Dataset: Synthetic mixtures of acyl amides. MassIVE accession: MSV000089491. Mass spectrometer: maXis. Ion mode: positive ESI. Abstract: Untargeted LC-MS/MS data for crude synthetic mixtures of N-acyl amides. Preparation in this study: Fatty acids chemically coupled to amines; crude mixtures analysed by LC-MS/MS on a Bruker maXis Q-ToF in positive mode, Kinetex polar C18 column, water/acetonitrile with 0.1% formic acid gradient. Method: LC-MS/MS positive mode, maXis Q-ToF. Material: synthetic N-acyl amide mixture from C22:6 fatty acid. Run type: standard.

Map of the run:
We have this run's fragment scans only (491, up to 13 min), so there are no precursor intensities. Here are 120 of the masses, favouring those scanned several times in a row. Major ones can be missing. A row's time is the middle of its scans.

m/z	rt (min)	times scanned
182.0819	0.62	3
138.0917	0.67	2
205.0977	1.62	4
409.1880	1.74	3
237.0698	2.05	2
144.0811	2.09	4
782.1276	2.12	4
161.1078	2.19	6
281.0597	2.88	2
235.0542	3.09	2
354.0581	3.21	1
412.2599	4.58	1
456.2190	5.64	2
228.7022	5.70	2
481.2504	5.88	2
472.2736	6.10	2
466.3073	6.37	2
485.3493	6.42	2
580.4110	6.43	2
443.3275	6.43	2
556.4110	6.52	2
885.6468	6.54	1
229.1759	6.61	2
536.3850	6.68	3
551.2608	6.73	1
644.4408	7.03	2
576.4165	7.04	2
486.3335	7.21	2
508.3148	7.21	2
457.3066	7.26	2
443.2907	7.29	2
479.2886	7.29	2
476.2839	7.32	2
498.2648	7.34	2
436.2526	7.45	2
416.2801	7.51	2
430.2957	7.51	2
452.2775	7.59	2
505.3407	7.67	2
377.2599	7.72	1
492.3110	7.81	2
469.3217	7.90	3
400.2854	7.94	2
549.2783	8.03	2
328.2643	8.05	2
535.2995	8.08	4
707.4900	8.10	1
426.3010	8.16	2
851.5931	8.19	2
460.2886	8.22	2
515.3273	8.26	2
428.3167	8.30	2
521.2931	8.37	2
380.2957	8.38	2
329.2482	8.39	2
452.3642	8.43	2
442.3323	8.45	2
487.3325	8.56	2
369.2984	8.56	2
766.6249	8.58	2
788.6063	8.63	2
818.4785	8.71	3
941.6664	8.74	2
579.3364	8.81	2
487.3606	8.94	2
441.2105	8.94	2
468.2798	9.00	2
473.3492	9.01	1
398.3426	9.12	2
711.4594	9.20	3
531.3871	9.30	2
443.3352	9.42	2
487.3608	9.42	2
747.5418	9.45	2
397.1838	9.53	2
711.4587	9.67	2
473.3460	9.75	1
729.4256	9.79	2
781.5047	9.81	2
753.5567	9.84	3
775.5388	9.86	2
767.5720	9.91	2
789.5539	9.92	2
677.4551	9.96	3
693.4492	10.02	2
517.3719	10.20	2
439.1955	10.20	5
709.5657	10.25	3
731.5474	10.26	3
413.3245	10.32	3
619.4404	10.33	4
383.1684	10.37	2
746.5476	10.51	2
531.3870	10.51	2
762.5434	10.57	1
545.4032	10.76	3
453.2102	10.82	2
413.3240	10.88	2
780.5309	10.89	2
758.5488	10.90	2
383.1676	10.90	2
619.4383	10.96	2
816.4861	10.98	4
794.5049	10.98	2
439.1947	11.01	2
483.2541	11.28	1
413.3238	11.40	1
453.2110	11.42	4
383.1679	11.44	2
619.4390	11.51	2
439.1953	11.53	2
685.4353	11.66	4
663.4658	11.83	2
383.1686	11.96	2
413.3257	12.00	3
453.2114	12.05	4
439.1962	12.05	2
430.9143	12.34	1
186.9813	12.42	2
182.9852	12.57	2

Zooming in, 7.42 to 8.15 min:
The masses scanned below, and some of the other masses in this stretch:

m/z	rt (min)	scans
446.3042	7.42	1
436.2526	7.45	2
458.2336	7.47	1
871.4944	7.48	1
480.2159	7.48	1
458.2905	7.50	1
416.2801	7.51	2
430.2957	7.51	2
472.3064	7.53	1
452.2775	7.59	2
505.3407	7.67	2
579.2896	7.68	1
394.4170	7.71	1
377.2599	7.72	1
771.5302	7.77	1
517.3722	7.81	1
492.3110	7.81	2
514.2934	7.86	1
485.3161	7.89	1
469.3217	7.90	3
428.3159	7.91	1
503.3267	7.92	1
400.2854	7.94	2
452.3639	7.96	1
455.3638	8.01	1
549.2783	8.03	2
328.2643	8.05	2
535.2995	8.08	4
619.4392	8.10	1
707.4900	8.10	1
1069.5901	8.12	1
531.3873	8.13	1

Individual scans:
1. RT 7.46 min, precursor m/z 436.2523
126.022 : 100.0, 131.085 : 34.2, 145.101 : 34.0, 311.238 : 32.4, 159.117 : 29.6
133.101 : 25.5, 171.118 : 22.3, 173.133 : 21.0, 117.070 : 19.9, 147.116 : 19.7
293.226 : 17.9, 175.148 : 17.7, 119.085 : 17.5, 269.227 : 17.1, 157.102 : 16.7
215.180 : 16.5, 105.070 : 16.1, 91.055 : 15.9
FA 22:6 amide of taurine, C24H37NO4S, [M+H]+ (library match). (N-acyl amide).
Assigned peaks: 311.238: C22H31O+; 293.226: C22H29+; 269.227: C20H29+; 215.180: C16H23+; 175.148: C13H19+; 173.133: C13H17+; 171.118: C13H15+; 159.117: C12H15+; 157.102: C12H13+; 147.116: C11H15+; 145.101: C11H13+; 133.101: C10H13+; 131.085: C10H11+; 126.022: C2H8NO3S+; 119.085: C9H11+; 117.070: C9H9+; 105.070: C8H9+; 91.055: C7H7+

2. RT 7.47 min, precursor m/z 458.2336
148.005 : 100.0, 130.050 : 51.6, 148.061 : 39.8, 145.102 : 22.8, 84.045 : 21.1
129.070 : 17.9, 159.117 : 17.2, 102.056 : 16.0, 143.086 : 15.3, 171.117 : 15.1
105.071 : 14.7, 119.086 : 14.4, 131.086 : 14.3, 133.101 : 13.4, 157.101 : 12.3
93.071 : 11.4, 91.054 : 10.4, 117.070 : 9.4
Appears at about the same time as scan 1, and together they fit one molecule, C24H37NO4S, as [M+H]+ there and [M+Na]+ here. A weak lead: FA 22:6 amide of taurine, C24H37NO4S, [M+Na]+. This ion alone may not settle the call. (p = 0.63).
Assigned peaks: 171.117: C13H15+; 159.117: C12H15+; 157.101: C12H13+; 148.061: C5H10NO4+; 148.005: C2H7NNaO3S+; 145.102: C11H13+; 143.086: C11H11+; 133.101: C10H13+; 131.086: C10H11+; 130.050: C5H8NO3+; 129.070: C10H9+; 119.086: C9H11+; 117.070: C9H9+; 105.071: C8H9+; 102.056: C4H8NO2+; 93.071: C7H9+; 91.054: C7H7+; 84.045: C4H6NO+

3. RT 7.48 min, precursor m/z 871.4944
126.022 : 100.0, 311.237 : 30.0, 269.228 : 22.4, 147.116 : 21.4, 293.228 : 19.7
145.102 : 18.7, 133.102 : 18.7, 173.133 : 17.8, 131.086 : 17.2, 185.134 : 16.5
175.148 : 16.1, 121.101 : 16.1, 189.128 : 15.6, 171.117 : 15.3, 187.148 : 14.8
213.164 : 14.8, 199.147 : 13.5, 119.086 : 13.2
Elutes with scan 1, and together they fit one molecule, C24H37NO4S, as [M+H]+ there and [2M+H]+ here. From this scan alone: Low-mass fragments fit 173.133 C13H17+, 171.117 C13H15+, 147.116 C11H15+, 145.102 C11H13+, 133.102 C10H13+, 121.101 C9H13+, 119.086 C9H11+. Formula: undetermined. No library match.

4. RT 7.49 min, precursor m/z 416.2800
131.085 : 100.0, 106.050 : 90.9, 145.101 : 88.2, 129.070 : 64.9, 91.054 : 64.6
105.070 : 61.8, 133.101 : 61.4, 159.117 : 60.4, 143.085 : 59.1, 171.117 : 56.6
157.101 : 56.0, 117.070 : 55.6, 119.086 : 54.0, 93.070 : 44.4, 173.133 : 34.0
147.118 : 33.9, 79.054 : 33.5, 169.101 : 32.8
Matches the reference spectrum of FA 22:6 amide of serine: C25H37NO4, ion [M+H]+. Double-bond position and branching are not determined. Class: N-acyl amide.
Assigned peaks: 173.133: C13H17+; 171.117: C13H15+; 169.101: C13H13+; 159.117: C12H15+; 157.101: C12H13+; 147.118: C11H15+; 145.101: C11H13+; 143.085: C11H11+; 133.101: C10H13+; 131.085: C10H11+; 129.070: C10H9+; 119.086: C9H11+; 117.070: C9H9+; 106.050: C3H8NO3+; 105.070: C8H9+; 93.070: C7H9+; 91.054: C7H7+; 79.054: C6H7+

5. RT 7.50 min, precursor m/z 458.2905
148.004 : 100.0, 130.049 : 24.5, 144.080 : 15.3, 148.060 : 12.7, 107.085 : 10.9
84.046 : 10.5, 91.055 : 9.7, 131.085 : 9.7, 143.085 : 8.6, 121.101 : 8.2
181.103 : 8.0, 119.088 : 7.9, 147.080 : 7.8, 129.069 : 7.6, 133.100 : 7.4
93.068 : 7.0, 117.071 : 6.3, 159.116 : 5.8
Likely formula C27H39NO5 ([M+H]+, ion C27H40NO5+). (p = 0.91).
Assigned peaks: 148.060: C5H10NO4+; 147.080: C10H11O+; 144.080: C10H10N+; 143.085: C11H11+; 130.049: C5H8NO3+; 129.069: C10H9+; 121.101: C9H13+; 107.085: C8H11+; 91.055: C7H7+

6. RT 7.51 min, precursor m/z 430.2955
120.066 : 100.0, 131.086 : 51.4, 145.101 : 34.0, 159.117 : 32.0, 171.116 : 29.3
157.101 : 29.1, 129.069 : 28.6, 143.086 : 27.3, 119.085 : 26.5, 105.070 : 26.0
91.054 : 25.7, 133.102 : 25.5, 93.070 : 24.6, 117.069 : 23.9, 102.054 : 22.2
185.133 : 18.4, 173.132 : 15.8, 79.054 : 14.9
[M+H]+ of FA 22:6 amide of threonine, C26H39NO4; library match, given at the level the spectrum supports. The chain is known only by its carbons and double bonds. Compound class: N-acyl amide.
Assigned peaks: 185.133: C14H17+; 173.132: C13H17+; 171.116: C13H15+; 159.117: C12H15+; 157.101: C12H13+; 145.101: C11H13+; 143.086: C11H11+; 133.102: C10H13+; 131.086: C10H11+; 129.069: C10H9+; 120.066: C4H10NO3+; 119.085: C9H11+; 117.069: C9H9+; 105.070: C8H9+; 102.054: C4H8NO2+; 93.070: C7H9+; 91.054: C7H7+; 79.054: C6H7+

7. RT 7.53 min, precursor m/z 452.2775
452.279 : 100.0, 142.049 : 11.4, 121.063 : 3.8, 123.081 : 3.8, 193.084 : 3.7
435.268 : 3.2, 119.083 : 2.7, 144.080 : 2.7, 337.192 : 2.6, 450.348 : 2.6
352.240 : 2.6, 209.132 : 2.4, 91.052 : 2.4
Elutes with scan 6, and the two masses fit one molecule, C26H39NO4, as [M+H]+ there and [M+Na]+ here. That would make the ion C26H39NNaO4+.
Assigned peaks: 452.279: C26H39NNaO4+ (precursor); 352.240: C24H32O2+•; 209.132: C16H17+; 193.084: C9H14NaO3+; 123.081: C8H11O+; 121.063: C6H10NaO+

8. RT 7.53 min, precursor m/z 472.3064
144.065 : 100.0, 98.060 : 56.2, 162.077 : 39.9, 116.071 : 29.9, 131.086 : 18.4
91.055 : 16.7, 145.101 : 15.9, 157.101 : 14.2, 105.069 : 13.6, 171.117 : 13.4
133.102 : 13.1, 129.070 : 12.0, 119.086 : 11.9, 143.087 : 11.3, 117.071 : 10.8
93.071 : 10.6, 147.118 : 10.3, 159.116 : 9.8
FA 22:6 amide of aminoadipate, C28H41NO5, [M+H]+ (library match). The chain is known only by its carbons and double bonds. Class: N-acyl amide.
Assigned peaks: 171.117: C13H15+; 162.077: C6H12NO4+; 157.101: C12H13+; 147.118: C11H15+; 145.101: C11H13+; 144.065: C6H10NO3+; 143.087: C11H11+; 133.102: C10H13+; 131.086: C10H11+; 129.070: C10H9+; 119.086: C9H11+; 117.071: C9H9+; 116.071: C5H10NO2+; 105.069: C8H9+; 98.060: C5H8NO+; 93.071: C7H9+; 91.055: C7H7+

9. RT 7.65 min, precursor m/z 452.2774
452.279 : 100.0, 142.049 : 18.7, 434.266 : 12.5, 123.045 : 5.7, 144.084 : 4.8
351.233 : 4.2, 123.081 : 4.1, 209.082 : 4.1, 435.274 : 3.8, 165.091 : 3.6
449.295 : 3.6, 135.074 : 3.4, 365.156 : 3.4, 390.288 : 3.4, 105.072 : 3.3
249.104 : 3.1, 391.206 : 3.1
Appears at about the same time as scan 6, and the two masses fit one molecule, C26H39NO4, as [M+H]+ there and [M+Na]+ here. So this ion is probably C26H39NNaO4+.
Assigned peaks: 452.279: C26H39NNaO4+ (precursor); 435.274: C26H38NNaO3+•; 434.266: C26H37NNaO3+; 351.233: C24H31O2+; 209.082: C11H13O4+; 165.091: C10H13O2+; 142.049: C6H8NO3+; 123.081: C8H11O+

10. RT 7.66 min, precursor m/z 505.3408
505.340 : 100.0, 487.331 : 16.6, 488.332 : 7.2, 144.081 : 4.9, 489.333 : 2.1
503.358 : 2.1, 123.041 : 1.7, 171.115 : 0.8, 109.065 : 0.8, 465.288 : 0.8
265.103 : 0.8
Best ion formula, uncertain: C30H46N2NaO3+. (p = 0.73).
Assigned peaks: 505.340: C30H46N2NaO3+ (precursor); 487.331: C30H44N2NaO2+; 144.081: C10H10N+; 109.065: C7H9O+

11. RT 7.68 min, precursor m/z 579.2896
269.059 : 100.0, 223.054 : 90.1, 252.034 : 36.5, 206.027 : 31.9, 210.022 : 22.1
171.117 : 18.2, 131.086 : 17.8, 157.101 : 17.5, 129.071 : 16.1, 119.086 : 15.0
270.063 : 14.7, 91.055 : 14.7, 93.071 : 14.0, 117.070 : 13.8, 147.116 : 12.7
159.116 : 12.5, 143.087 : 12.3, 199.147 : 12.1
Low-mass fragments fit 171.117 C13H15+, 157.101 C12H13+, 147.116 C11H15+, 131.086 C10H11+, 129.071 C10H9+, 119.086 C9H11+, 117.070 C9H9+, 93.071 C7H9+. Formula: undetermined. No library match.

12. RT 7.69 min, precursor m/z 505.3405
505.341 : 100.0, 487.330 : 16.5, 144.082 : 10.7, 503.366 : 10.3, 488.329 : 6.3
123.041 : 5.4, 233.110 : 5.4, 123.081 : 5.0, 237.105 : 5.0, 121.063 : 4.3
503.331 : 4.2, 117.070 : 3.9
Best ion formula, uncertain: C30H46N2NaO3+. A better scan would help confirm this.

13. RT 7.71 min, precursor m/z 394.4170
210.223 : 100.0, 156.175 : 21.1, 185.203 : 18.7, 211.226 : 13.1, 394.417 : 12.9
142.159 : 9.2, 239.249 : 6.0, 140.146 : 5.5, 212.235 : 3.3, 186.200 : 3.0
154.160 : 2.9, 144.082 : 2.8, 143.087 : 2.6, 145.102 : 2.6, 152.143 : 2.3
Likely formula C25H51N3 ([M+H]+, ion C25H52N3+). (p = 0.78).
Assigned peaks: 394.417: C25H52N3+ (precursor); 239.249: C15H31N2+; 210.223: C14H28N+; 156.175: C10H22N+; 142.159: C9H20N+

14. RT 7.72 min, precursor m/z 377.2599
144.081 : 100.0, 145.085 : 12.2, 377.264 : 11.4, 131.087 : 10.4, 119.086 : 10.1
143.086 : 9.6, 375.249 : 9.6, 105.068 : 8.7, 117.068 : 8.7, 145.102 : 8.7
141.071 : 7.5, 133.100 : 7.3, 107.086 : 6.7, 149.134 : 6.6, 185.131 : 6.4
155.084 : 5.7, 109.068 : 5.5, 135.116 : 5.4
Likely formula C25H32N2O ([M+H]+, ion C25H33N2O+). (p = 0.84).
Assigned peaks: 145.102: C11H13+; 144.081: C10H10N+; 143.086: C11H11+; 135.116: C10H15+; 133.100: C10H13+; 131.087: C10H11+; 119.086: C9H11+; 107.086: C8H11+

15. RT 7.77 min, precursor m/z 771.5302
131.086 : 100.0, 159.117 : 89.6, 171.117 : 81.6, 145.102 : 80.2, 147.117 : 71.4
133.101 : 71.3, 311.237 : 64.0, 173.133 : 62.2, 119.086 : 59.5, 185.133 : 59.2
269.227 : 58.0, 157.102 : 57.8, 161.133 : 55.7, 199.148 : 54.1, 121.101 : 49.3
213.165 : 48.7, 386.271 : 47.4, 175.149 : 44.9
Low-mass fragments fit 173.133 C13H17+, 171.117 C13H15+, 161.133 C12H17+, 159.117 C12H15+, 157.102 C12H13+, 147.117 C11H15+, 145.102 C11H13+, 133.101 C10H13+, 131.086 C10H11+, 121.101 C9H13+, 119.086 C9H11+. Formula: undetermined. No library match.

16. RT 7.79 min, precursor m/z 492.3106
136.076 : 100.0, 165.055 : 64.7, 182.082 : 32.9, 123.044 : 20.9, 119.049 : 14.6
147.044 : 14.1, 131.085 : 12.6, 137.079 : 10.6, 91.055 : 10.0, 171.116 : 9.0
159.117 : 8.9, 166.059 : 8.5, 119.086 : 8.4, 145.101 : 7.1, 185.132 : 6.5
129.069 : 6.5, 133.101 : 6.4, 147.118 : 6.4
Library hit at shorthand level: FA 22:6 amide of tyrosine | C31H41NO4 | [M+H]+. Compound class: N-acyl amide.
Assigned peaks: 185.132: C14H17+; 182.082: C9H12NO3+; 171.116: C13H15+; 165.055: C9H9O3+; 159.117: C12H15+; 147.118: C11H15+; 147.044: C9H7O2+; 145.101: C11H13+; 136.076: C8H10NO+; 133.101: C10H13+; 131.085: C10H11+; 129.069: C10H9+; 119.086: C9H11+; 119.049: C8H7O+; 91.055: C7H7+

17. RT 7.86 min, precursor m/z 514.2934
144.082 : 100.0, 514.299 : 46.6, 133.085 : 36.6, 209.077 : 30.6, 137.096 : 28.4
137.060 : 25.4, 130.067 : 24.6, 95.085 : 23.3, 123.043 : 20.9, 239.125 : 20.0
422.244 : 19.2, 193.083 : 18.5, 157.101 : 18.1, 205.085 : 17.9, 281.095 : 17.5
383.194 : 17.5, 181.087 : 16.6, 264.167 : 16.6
Elutes with scan 16, and together they fit one molecule, C31H41NO4, as [M+H]+ there and [M+Na]+ here. Going by this scan only: Best ion formula, uncertain: C28H45KNO5+. This ion alone may not settle the call. (p = 0.60).
Assigned peaks: 514.299: C28H45KNO5+ (precursor); 205.085: C12H13O3+; 181.087: C10H13O3+; 157.101: C12H13+; 144.082: C10H10N+; 137.096: C9H13O+; 137.060: C8H9O2+; 95.085: C7H11+

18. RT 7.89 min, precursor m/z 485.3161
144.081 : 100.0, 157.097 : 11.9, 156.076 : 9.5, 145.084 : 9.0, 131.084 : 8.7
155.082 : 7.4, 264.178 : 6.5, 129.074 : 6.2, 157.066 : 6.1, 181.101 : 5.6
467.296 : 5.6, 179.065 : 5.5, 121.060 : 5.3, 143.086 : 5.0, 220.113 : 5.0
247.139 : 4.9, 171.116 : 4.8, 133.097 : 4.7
Likely formula C30H42N2O2 ([M+Na]+, ion C30H42N2NaO2+). This ion alone may not settle the call. (p = 0.76).
Assigned peaks: 220.113: C16H14N+; 181.101: C14H13+; 171.116: C13H15+; 157.097: C7H13N2O2+; 155.082: C7H11N2O2+; 144.081: C10H10N+; 143.086: C11H11+; 133.097: C5H13N2O2+

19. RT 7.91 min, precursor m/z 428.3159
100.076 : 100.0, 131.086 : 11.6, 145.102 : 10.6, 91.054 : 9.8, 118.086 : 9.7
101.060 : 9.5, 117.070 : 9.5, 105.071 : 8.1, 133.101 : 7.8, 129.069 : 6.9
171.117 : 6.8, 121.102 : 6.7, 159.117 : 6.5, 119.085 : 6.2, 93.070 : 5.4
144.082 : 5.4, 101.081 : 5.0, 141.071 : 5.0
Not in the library, but it fragments like FA 22:6 amide of gamma-aminobutyric acid offset by +14.0157 = +CH2. 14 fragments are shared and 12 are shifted. Ion C27H42NO3+, neutral C27H41NO3. The link is tentative.
Assigned peaks: 171.117: C13H15+; 159.117: C12H15+; 145.102: C11H13+; 141.071: C11H9+; 133.101: C10H13+; 131.086: C10H11+; 121.102: C9H13+; 118.086: C5H12NO2+; 117.070: C9H9+; 105.071: C8H9+; 101.060: C5H9O2+; 100.076: C5H10NO+; 93.070: C7H9+; 91.054: C7H7+

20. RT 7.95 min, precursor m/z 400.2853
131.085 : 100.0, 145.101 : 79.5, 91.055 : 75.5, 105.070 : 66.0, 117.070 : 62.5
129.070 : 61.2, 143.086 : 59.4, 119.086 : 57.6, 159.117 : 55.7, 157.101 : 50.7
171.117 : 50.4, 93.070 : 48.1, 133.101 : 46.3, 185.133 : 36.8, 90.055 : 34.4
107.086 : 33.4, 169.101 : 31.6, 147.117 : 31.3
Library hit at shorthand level: FA 22:6 amide of alanine | C25H37NO3 | [M+H]+. Belongs to N-acyl amide.
Assigned peaks: 185.133: C14H17+; 171.117: C13H15+; 169.101: C13H13+; 159.117: C12H15+; 157.101: C12H13+; 147.117: C11H15+; 145.101: C11H13+; 143.086: C11H11+; 133.101: C10H13+; 131.085: C10H11+; 129.070: C10H9+; 119.086: C9H11+; 117.070: C9H9+; 107.086: C8H11+; 105.070: C8H9+; 93.070: C7H9+; 91.055: C7H7+; 90.055: C3H8NO2+

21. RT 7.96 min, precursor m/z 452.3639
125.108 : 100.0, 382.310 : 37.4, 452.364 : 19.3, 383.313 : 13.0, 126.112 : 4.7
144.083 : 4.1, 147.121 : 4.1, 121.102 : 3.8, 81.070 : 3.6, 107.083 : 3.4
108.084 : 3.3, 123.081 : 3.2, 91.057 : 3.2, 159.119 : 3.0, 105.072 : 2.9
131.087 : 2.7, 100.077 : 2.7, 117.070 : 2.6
Low-mass fragments fit 125.108 C7H13N2+. Candidate ion formulas, none certain: C29H46N3O+ 0.32. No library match.

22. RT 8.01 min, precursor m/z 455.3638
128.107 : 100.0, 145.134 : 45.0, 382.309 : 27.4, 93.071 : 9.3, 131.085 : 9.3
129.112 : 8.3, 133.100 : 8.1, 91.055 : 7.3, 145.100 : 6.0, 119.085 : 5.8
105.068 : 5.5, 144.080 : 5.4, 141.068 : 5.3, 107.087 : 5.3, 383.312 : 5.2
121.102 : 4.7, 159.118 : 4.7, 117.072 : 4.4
Ion formula C29H47N2O2+; adduct and structure open. (p = 0.94).
Assigned peaks: 145.134: C7H17N2O+; 144.080: C10H10N+; 133.100: C10H13+; 131.085: C10H11+; 128.107: C7H14NO+; 121.102: C9H13+; 119.085: C9H11+; 93.071: C7H9+; 91.055: C7H7+

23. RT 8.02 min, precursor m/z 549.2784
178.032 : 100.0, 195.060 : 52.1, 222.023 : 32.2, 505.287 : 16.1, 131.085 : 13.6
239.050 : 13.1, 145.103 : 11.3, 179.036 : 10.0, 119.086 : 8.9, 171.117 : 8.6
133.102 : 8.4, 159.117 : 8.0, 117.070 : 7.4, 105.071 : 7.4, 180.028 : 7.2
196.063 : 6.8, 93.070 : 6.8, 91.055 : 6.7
Neutral losses: CO2 to 505.287. Low-mass fragments fit 171.117 C13H15+, 159.117 C12H15+, 133.102 C10H13+, 131.085 C10H11+, 119.086 C9H11+, 117.070 C9H9+, 93.070 C7H9+, 91.055 C7H7+. Formula: undetermined. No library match.

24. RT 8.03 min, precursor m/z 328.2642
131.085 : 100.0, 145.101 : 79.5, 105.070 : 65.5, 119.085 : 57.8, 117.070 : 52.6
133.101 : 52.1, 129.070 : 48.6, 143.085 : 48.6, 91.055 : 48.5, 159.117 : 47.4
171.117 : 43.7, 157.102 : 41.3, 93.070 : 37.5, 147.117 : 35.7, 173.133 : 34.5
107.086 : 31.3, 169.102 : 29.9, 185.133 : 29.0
Ion formula C22H34NO+; adduct and structure open. (p = 0.98).
Assigned peaks: 185.133: C14H17+; 173.133: C13H17+; 171.117: C13H15+; 169.102: C13H13+; 159.117: C12H15+; 157.102: C12H13+; 147.117: C11H15+; 145.101: C11H13+; 143.085: C11H11+; 133.101: C10H13+; 131.085: C10H11+; 129.070: C10H9+; 119.085: C9H11+; 117.070: C9H9+; 107.086: C8H11+; 105.070: C8H9+; 93.070: C7H9+; 91.055: C7H7+

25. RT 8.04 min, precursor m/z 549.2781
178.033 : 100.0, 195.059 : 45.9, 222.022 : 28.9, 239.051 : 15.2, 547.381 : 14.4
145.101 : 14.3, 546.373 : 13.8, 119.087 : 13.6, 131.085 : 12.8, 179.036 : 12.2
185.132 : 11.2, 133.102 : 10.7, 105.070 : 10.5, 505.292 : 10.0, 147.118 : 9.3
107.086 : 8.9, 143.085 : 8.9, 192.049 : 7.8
Low-mass fragments fit 145.101 C11H13+, 143.085 C11H11+, 133.102 C10H13+, 107.086 C8H11+, 105.070 C8H9+. Formula: undetermined. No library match.

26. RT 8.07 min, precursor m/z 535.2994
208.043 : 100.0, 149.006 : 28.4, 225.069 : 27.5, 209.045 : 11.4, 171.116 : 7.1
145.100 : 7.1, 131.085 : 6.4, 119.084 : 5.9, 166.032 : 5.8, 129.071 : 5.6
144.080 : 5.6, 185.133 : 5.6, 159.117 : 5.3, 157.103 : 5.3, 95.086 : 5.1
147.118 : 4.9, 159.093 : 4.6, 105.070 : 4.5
Low-mass fragments fit 159.117 C12H15+, 95.086 C7H11+. Formula: undetermined. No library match.

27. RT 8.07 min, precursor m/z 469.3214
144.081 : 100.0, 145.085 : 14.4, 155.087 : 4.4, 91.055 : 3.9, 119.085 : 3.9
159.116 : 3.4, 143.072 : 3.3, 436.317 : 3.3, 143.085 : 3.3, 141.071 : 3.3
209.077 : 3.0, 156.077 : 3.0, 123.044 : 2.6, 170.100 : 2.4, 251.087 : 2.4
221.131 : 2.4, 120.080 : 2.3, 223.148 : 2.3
Likely formula C32H40N2O ([M+H]+, ion C32H41N2O+). (p = 0.75). Likely class: Indoles and derivatives.
Assigned peaks: 144.081: C10H10N+

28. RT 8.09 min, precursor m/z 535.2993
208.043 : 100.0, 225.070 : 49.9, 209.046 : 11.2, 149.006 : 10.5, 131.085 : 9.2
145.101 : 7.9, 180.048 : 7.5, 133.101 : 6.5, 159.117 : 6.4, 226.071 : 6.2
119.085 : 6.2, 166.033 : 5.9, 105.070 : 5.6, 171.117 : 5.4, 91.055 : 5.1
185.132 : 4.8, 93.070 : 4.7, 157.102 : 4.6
Low-mass fragments fit 171.117 C13H15+, 159.117 C12H15+, 145.101 C11H13+, 133.101 C10H13+, 131.085 C10H11+, 119.085 C9H11+, 105.070 C8H9+, 91.055 C7H7+. Formula: undetermined. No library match.

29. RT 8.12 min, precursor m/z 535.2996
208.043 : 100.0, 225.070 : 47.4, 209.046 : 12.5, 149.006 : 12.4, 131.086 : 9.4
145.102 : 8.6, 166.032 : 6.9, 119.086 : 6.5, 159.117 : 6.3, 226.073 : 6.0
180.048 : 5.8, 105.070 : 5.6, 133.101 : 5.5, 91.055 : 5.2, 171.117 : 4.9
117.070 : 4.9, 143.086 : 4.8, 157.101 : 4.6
Low-mass fragments fit 159.117 C12H15+, 145.102 C11H13+, 133.101 C10H13+, 131.086 C10H11+, 119.086 C9H11+, 105.070 C8H9+, 91.055 C7H7+. Formula: undetermined. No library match.

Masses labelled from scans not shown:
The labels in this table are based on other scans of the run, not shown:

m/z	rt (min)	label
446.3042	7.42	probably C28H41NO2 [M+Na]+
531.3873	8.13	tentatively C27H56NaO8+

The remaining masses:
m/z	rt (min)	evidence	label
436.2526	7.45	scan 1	putatively FA 22:6 amide of taurine, C24H37NO4S [M+H]+
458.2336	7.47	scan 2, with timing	probably [M+Na]+ of the molecule that gives 436.2526 (putatively FA 22:6 amide of taurine)
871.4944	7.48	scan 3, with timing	probably [2M+H]+ of the molecule that gives 436.2526 (putatively FA 22:6 amide of taurine)
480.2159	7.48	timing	probably [M+2Na-H]+ of the molecule that gives 436.2526 (putatively FA 22:6 amide of taurine)
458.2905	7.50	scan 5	probably C27H39NO5 [M+H]+
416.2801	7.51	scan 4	putatively FA 22:6 amide of serine, C25H37NO4 [M+H]+
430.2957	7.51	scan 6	putatively FA 22:6 amide of threonine, C26H39NO4 [M+H]+
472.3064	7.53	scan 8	putatively FA 22:6 amide of aminoadipate, C28H41NO5 [M+H]+
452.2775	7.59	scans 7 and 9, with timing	probably [M+Na]+ of the molecule that gives 430.2957 (putatively FA 22:6 amide of threonine)
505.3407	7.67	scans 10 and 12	tentatively C30H46N2NaO3+
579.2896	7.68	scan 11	no label
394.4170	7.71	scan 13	probably C25H51N3 [M+H]+
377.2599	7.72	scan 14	probably C25H32N2O [M+H]+
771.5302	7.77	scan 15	no label
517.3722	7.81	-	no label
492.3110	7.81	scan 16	putatively FA 22:6 amide of tyrosine, C31H41NO4 [M+H]+
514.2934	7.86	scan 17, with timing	tentatively C28H45KNO5+, though it may just be [M+Na]+ of the molecule that gives 492.3110 (putatively FA 22:6 amide of tyrosine)
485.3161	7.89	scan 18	probably C30H42N2O2 [M+Na]+
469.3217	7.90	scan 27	probably C32H40N2O [M+H]+
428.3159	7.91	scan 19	C27H42NO3+
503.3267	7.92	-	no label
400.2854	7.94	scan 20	putatively FA 22:6 amide of alanine, C25H37NO3 [M+H]+
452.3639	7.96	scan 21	no label
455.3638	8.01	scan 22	C29H47N2O2+
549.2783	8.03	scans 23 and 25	no label
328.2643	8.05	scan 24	C22H34NO+
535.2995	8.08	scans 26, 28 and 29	no label
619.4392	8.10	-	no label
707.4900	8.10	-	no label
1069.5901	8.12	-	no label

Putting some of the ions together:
- At 7.45 min, 4 masses probably come from one molecule, putatively FA 22:6 amide of taurine (C24H37NO4S): 436.2526 [M+H]+, 458.2336 [M+Na]+, 480.2159 [M+2Na-H]+ and 871.4944 [2M+H]+.
- At 7.51 min, 2 masses probably come from one molecule, putatively FA 22:6 amide of threonine (C26H39NO4): 430.2957 [M+H]+ and 452.2775 [M+Na]+.